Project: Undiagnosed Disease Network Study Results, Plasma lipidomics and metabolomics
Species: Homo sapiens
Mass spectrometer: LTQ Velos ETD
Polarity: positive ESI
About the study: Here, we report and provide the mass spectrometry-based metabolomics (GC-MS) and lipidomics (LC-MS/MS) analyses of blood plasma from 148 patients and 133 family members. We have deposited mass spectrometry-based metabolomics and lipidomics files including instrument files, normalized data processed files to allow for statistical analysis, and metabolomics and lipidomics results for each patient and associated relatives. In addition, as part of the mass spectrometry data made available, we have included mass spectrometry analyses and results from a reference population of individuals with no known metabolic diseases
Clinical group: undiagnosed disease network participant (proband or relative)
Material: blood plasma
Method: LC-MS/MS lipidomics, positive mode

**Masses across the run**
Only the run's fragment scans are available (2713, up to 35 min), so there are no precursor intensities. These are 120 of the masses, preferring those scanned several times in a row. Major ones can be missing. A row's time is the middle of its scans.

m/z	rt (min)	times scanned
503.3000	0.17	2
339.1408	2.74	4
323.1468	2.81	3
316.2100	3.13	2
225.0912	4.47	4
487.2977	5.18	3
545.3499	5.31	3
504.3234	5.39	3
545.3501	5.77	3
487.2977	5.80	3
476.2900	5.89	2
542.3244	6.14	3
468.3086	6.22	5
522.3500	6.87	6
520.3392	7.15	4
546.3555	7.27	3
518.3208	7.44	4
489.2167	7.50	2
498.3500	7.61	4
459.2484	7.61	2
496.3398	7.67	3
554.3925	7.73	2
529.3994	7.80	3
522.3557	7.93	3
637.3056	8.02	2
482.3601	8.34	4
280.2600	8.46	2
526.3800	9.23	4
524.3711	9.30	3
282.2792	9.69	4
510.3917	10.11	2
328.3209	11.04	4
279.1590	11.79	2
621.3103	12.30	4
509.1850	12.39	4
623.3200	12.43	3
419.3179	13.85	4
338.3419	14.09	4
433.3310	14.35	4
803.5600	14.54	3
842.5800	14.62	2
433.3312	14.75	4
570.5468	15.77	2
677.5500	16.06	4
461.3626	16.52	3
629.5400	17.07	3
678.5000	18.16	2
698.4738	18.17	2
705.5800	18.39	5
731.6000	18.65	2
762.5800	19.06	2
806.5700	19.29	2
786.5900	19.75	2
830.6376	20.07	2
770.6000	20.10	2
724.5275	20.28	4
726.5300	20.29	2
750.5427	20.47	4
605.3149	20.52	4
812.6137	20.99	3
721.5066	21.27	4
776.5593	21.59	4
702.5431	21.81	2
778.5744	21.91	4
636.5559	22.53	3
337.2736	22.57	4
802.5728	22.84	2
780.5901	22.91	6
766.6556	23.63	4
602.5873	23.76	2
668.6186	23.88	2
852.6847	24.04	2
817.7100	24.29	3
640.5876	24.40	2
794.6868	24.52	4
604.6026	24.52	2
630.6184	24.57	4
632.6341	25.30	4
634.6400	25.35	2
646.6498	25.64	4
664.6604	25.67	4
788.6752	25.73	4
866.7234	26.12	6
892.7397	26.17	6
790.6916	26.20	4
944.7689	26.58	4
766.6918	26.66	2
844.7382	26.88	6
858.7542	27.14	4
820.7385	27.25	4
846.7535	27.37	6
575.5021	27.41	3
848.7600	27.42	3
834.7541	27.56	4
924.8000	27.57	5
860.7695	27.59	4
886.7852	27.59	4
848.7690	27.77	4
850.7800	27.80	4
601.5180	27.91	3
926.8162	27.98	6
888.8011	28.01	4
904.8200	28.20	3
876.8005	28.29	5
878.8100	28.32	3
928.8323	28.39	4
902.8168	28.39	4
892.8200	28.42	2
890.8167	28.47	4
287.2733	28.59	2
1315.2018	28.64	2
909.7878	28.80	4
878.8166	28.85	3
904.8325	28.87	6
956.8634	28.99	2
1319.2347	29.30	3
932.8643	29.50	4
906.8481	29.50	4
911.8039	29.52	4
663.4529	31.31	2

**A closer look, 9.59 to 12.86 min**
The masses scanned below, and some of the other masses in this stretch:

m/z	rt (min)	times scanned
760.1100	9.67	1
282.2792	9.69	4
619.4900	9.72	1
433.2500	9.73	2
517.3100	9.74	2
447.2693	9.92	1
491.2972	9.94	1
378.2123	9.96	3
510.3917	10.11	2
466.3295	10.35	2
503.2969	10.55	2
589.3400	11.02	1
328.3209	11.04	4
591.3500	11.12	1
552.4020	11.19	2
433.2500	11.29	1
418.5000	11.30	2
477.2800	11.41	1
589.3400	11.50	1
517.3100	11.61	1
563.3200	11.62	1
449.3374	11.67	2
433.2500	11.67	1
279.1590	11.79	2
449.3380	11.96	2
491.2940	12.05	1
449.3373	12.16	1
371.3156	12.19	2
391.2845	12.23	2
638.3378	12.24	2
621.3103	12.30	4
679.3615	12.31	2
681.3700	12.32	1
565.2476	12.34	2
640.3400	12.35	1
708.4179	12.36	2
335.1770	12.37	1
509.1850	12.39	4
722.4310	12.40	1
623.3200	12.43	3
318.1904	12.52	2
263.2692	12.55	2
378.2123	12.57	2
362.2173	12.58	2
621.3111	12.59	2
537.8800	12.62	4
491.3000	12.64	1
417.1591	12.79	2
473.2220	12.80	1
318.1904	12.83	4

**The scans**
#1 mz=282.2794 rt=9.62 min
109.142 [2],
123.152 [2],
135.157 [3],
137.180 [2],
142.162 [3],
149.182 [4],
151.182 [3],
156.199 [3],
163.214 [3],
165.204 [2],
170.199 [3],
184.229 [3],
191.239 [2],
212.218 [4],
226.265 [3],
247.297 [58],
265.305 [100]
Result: Ion formula C18H36NO+; adduct and structure open. A better scan would help confirm this. Some main peaks are unassigned, so the spectrum may be mixed.

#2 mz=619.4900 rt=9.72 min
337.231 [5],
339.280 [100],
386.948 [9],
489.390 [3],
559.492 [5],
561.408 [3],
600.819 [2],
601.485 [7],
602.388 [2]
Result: Tentative composition C36H68NaO6+. A better scan would help confirm this.

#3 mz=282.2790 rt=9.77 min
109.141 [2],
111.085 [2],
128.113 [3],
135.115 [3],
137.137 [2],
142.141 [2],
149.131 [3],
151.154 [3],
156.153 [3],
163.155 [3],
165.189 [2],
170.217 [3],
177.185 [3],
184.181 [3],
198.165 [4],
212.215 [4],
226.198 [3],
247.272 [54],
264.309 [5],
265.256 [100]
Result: Tentative composition C18H36NO+. A better scan would help confirm this.

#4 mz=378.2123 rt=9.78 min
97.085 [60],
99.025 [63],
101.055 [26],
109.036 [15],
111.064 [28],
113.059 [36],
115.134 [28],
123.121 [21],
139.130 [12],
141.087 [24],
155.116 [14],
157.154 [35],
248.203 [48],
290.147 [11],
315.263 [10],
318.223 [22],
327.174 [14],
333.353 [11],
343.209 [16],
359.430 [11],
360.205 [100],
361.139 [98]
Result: Tentative composition C17H32NO8+. A better scan would help confirm this.

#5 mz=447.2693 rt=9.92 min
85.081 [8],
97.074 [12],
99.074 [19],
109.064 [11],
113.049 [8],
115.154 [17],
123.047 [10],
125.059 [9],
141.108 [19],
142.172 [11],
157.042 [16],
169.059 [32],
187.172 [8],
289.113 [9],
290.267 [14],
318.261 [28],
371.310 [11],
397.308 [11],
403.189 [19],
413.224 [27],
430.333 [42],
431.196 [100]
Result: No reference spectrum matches. No confident formula. Low-mass fragments fit 125.059 C7H9O2+.

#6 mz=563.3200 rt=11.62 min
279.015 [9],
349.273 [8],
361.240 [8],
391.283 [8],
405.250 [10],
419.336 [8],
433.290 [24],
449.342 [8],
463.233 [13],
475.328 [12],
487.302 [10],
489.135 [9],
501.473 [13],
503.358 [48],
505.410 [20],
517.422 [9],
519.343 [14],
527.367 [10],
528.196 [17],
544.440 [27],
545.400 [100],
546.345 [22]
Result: Tentative composition C31H47O9+. A better scan would help confirm this.

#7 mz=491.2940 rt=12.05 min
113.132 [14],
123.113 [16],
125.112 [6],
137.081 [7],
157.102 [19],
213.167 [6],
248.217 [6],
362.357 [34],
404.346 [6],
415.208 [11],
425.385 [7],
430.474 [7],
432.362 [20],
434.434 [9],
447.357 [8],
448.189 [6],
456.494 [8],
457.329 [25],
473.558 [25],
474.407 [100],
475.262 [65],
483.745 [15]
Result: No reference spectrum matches. No confident formula. Low-mass fragments fit 157.102 C12H13+, 113.132 C8H17+.

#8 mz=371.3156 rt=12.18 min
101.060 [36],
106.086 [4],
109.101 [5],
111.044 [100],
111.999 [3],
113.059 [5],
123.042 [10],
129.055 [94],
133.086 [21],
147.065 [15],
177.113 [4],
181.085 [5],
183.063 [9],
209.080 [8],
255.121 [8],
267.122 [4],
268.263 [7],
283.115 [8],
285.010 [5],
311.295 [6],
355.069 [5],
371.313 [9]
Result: Tentatively Di(2-ethylhexyl) adipate, CCCCC(CC)COC(=O)CCCCC(=O)OCC(CC)CCCC (C22H42O4, [M+H]+).
Candidates for C22H42O4 [M+H]+, with the chance of each:
  Di(2-ethylhexyl) adipate, CCCCC(CC)COC(=O)CCCCC(=O)OCC(CC)CCCC: 0.67
  Dioctyl adipate, CCCCCCCCOC(=O)CCCCC(=O)OCCCCCCCC: 0.11
  something else: 0.22
Fragment ions:
  101.060 = C5H9O2+
  109.101 = C8H13+
  111.044 = C6H7O2+
  113.059 = C6H9O2+
  129.055 = C6H9O3+
  147.065 = C6H11O4+
  311.295 = C20H39O2+ (loss of C2H4O2)
  371.313 = C22H43O4+ precursor

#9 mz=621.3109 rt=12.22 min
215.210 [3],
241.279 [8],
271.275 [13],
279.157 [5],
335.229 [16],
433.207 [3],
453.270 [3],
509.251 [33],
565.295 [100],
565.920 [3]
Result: Ion formula C33H51O7P2+; adduct and structure open. A better scan would help confirm this. Some main peaks are unassigned, so the spectrum may be mixed.

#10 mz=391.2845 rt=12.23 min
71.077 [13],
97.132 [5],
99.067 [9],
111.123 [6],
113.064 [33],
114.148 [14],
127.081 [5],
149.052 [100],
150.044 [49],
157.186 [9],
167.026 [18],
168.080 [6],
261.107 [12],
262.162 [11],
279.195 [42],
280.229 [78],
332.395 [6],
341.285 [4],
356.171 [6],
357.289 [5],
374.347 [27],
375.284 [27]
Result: Tentative composition C24H39O4+. A better scan would help confirm this. Some main peaks are unassigned, so the spectrum may be mixed.

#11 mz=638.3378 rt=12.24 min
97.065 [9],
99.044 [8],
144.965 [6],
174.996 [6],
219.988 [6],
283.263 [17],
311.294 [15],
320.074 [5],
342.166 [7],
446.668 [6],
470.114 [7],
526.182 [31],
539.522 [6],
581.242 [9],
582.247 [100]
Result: Tentative composition C33H54NO7P2+. Another ion of the same compound would help confirm this. Some main peaks are unassigned, so the spectrum may be mixed.

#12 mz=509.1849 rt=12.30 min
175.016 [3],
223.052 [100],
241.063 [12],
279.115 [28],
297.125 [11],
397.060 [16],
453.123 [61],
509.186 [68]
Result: Likely metal adduct ion.

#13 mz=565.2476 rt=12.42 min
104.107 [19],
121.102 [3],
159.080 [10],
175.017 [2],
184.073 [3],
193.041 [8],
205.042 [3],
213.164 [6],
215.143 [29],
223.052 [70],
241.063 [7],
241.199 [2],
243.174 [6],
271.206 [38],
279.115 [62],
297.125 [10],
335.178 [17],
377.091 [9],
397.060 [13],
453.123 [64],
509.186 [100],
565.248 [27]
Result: Tentative composition C29H43O7P2+.
Fragment ions:
  159.080 = C11H11O+
  213.164 = C16H21+
  215.143 = C15H19O+
  223.052 = C11H12O3P+
  241.063 = C11H14O4P+
  243.174 = C17H23O+
  271.206 = C19H27O+
  279.115 = C15H20O3P+
  297.125 = C15H22O4P+
  335.178 = C19H28O3P+
  377.091 = C15H23O7P2+ (loss of C14H20)
  397.060 = C17H19O7P2+ (loss of C12H24)
  453.123 = C21H27O7P2+ (loss of C8H16)
  509.186 = C25H35O7P2+ (loss of C4H8)
  565.248 = C29H43O7P2+ precursor

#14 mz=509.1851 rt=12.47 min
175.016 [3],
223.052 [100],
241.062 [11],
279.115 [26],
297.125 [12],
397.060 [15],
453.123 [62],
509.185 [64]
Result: Likely metal adduct ion.

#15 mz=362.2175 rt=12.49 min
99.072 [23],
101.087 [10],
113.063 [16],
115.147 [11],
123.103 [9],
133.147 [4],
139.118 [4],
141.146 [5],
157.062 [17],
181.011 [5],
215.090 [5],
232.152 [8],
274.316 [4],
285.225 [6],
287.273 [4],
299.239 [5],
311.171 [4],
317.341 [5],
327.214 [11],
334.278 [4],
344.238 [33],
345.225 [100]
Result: Ion formula C17H32NO7+; adduct and structure open. A better scan would help confirm this.

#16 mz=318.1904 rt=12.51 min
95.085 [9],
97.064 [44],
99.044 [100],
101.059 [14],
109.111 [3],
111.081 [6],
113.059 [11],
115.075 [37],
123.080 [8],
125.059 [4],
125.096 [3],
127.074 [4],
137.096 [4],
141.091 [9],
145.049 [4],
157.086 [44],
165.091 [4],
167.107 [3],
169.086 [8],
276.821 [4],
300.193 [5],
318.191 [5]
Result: Ion C15H28NO6+, likely [M+NH4]+ of C15H24O6; structure open.
Candidates for C15H24O6 [M+NH4]+, with the chance of each:
  CC=COC1C(C2COC(C)(C)O2)OC2OC(C)(C)OC21: 0.11
  something else: 0.89
Fragment ions:
  95.085 = C7H11+
  97.064 = C6H9O+
  99.044 = C5H7O2+
  101.059 = C5H9O2+
  111.081 = C7H11O+
  113.059 = C6H9O2+
  115.075 = C6H11O2+
  123.080 = C8H11O+ (loss of C7H17NO5)
  125.059 = C7H9O2+ (loss of C8H19NO4)
  141.091 = C8H13O2+ (loss of C7H15NO4)
  157.086 = C8H13O3+ (loss of C7H15NO3)
  165.091 = C10H13O2+
  169.086 = C9H13O3+ (loss of C6H15NO3)
  318.191 = C15H28NO6+ precursor

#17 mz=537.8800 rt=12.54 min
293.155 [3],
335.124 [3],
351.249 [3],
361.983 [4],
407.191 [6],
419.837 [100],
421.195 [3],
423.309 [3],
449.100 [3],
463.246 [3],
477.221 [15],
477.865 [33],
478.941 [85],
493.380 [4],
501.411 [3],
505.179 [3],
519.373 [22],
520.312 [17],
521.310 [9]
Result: Likely inorganic or metal-containing ion. A better scan would help confirm this.

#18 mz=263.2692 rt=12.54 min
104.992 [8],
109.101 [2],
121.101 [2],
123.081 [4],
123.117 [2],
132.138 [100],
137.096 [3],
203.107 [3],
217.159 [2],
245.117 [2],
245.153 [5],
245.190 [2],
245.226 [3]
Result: Tentative composition C14H35N2O2+.
Fragment ions:
  132.138 = C7H18NO+ (loss of C7H17NO)

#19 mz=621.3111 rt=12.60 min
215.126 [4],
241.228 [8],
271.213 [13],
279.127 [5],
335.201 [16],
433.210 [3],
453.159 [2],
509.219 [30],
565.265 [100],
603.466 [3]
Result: Ion formula C33H51O7P2+; adduct and structure open. A better scan would help confirm this.

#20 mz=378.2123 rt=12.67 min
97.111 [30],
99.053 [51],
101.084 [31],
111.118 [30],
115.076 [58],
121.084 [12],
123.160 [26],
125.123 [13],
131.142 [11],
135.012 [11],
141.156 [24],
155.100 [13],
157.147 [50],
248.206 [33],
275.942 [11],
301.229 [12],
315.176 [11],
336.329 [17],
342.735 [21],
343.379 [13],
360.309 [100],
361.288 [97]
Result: Tentative composition C17H32NO8+. A better scan would help confirm this.

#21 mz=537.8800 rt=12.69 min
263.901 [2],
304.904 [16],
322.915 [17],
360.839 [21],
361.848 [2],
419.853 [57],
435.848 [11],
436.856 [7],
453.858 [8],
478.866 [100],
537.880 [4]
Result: Likely inorganic or metal-containing ion.

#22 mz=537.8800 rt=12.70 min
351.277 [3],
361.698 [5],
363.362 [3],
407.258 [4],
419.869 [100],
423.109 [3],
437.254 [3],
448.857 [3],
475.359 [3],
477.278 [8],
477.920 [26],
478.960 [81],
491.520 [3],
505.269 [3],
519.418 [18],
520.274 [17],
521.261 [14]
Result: Likely inorganic or metal-containing ion. A better scan would help confirm this.

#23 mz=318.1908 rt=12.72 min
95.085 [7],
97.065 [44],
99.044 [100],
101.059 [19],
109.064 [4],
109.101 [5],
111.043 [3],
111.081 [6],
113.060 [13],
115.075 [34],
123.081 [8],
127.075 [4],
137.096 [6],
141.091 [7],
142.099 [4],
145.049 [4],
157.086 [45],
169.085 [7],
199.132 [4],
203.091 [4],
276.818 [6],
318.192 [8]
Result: Ion C15H28NO6+, likely [M+NH4]+ of C15H24O6; structure open.
Candidates for C15H24O6 [M+NH4]+, with the chance of each:
  CC=COC1C(C2COC(C)(C)O2)OC2OC(C)(C)OC21: 0.11
  something else: 0.89
Fragment ions:
  95.085 = C7H11+
  97.065 = C6H9O+
  99.044 = C5H7O2+
  101.059 = C5H9O2+
  109.064 = C7H9O+
  109.101 = C8H13+
  111.081 = C7H11O+
  113.060 = C6H9O2+
  115.075 = C6H11O2+
  123.081 = C8H11O+ (loss of C7H17NO5)
  127.075 = C7H11O2+ (loss of C8H17NO4)
  137.096 = C9H13O+ (loss of C6H15NO5)
  141.091 = C8H13O2+ (loss of C7H15NO4)
  145.049 = C6H9O4+ (loss of C9H19NO2)
  157.086 = C8H13O3+ (loss of C7H15NO3)
  169.085 = C9H13O3+ (loss of C6H15NO3)
  318.192 = C15H28NO6+ precursor

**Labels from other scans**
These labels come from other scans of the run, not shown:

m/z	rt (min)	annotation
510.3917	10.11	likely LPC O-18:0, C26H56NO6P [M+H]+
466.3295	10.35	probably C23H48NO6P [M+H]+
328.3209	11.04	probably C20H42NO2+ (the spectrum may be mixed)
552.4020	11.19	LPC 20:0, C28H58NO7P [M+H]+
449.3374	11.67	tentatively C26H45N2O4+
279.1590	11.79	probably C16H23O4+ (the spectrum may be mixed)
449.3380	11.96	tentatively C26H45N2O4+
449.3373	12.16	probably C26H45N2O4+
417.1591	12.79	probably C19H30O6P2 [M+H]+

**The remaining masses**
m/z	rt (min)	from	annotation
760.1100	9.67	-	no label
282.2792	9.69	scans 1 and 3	probably C18H36NO+ (the spectrum may be mixed)
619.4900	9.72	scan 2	tentatively C36H68NaO6+
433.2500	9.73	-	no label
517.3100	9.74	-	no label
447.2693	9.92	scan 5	no label
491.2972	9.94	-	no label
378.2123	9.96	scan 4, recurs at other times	tentatively C17H32NO8+ (perhaps background, or a peak's tail)
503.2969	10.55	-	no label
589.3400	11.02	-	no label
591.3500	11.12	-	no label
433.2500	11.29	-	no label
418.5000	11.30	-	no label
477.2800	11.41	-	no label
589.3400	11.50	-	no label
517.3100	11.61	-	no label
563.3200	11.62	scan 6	tentatively C31H47O9+
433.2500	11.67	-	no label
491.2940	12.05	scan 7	no label
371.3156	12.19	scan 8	tentatively Di(2-ethylhexyl) adipate, C22H42O4 [M+H]+, usually a lab contaminant
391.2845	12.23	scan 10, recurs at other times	tentatively C24H39O4+ (the spectrum may be mixed) (perhaps background, or a peak's tail)
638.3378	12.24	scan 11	tentatively C33H54NO7P2+ (the spectrum may be mixed)
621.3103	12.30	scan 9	probably C33H51O7P2+ (the spectrum may be mixed)
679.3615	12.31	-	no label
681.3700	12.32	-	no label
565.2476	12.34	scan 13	tentatively C29H43O7P2+
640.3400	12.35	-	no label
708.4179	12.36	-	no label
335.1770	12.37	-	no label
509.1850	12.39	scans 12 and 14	probably a metal adduct ion
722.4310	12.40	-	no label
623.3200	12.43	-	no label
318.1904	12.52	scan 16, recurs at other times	probably C15H24O6 [M+NH4]+ (perhaps background, or a peak's tail)
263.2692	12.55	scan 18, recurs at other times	tentatively C14H35N2O2+ (perhaps background, or a peak's tail)
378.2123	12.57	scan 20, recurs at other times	tentatively C17H32NO8+ (perhaps background, or a peak's tail)
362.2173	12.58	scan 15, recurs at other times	probably C17H32NO7+ (perhaps background, or a peak's tail)
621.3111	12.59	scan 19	probably C33H51O7P2+
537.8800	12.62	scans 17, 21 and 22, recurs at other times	probably an inorganic or metal-containing ion (perhaps background, or a peak's tail)
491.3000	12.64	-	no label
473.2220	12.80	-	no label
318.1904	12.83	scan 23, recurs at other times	probably C15H24O6 [M+NH4]+ (perhaps background, or a peak's tail)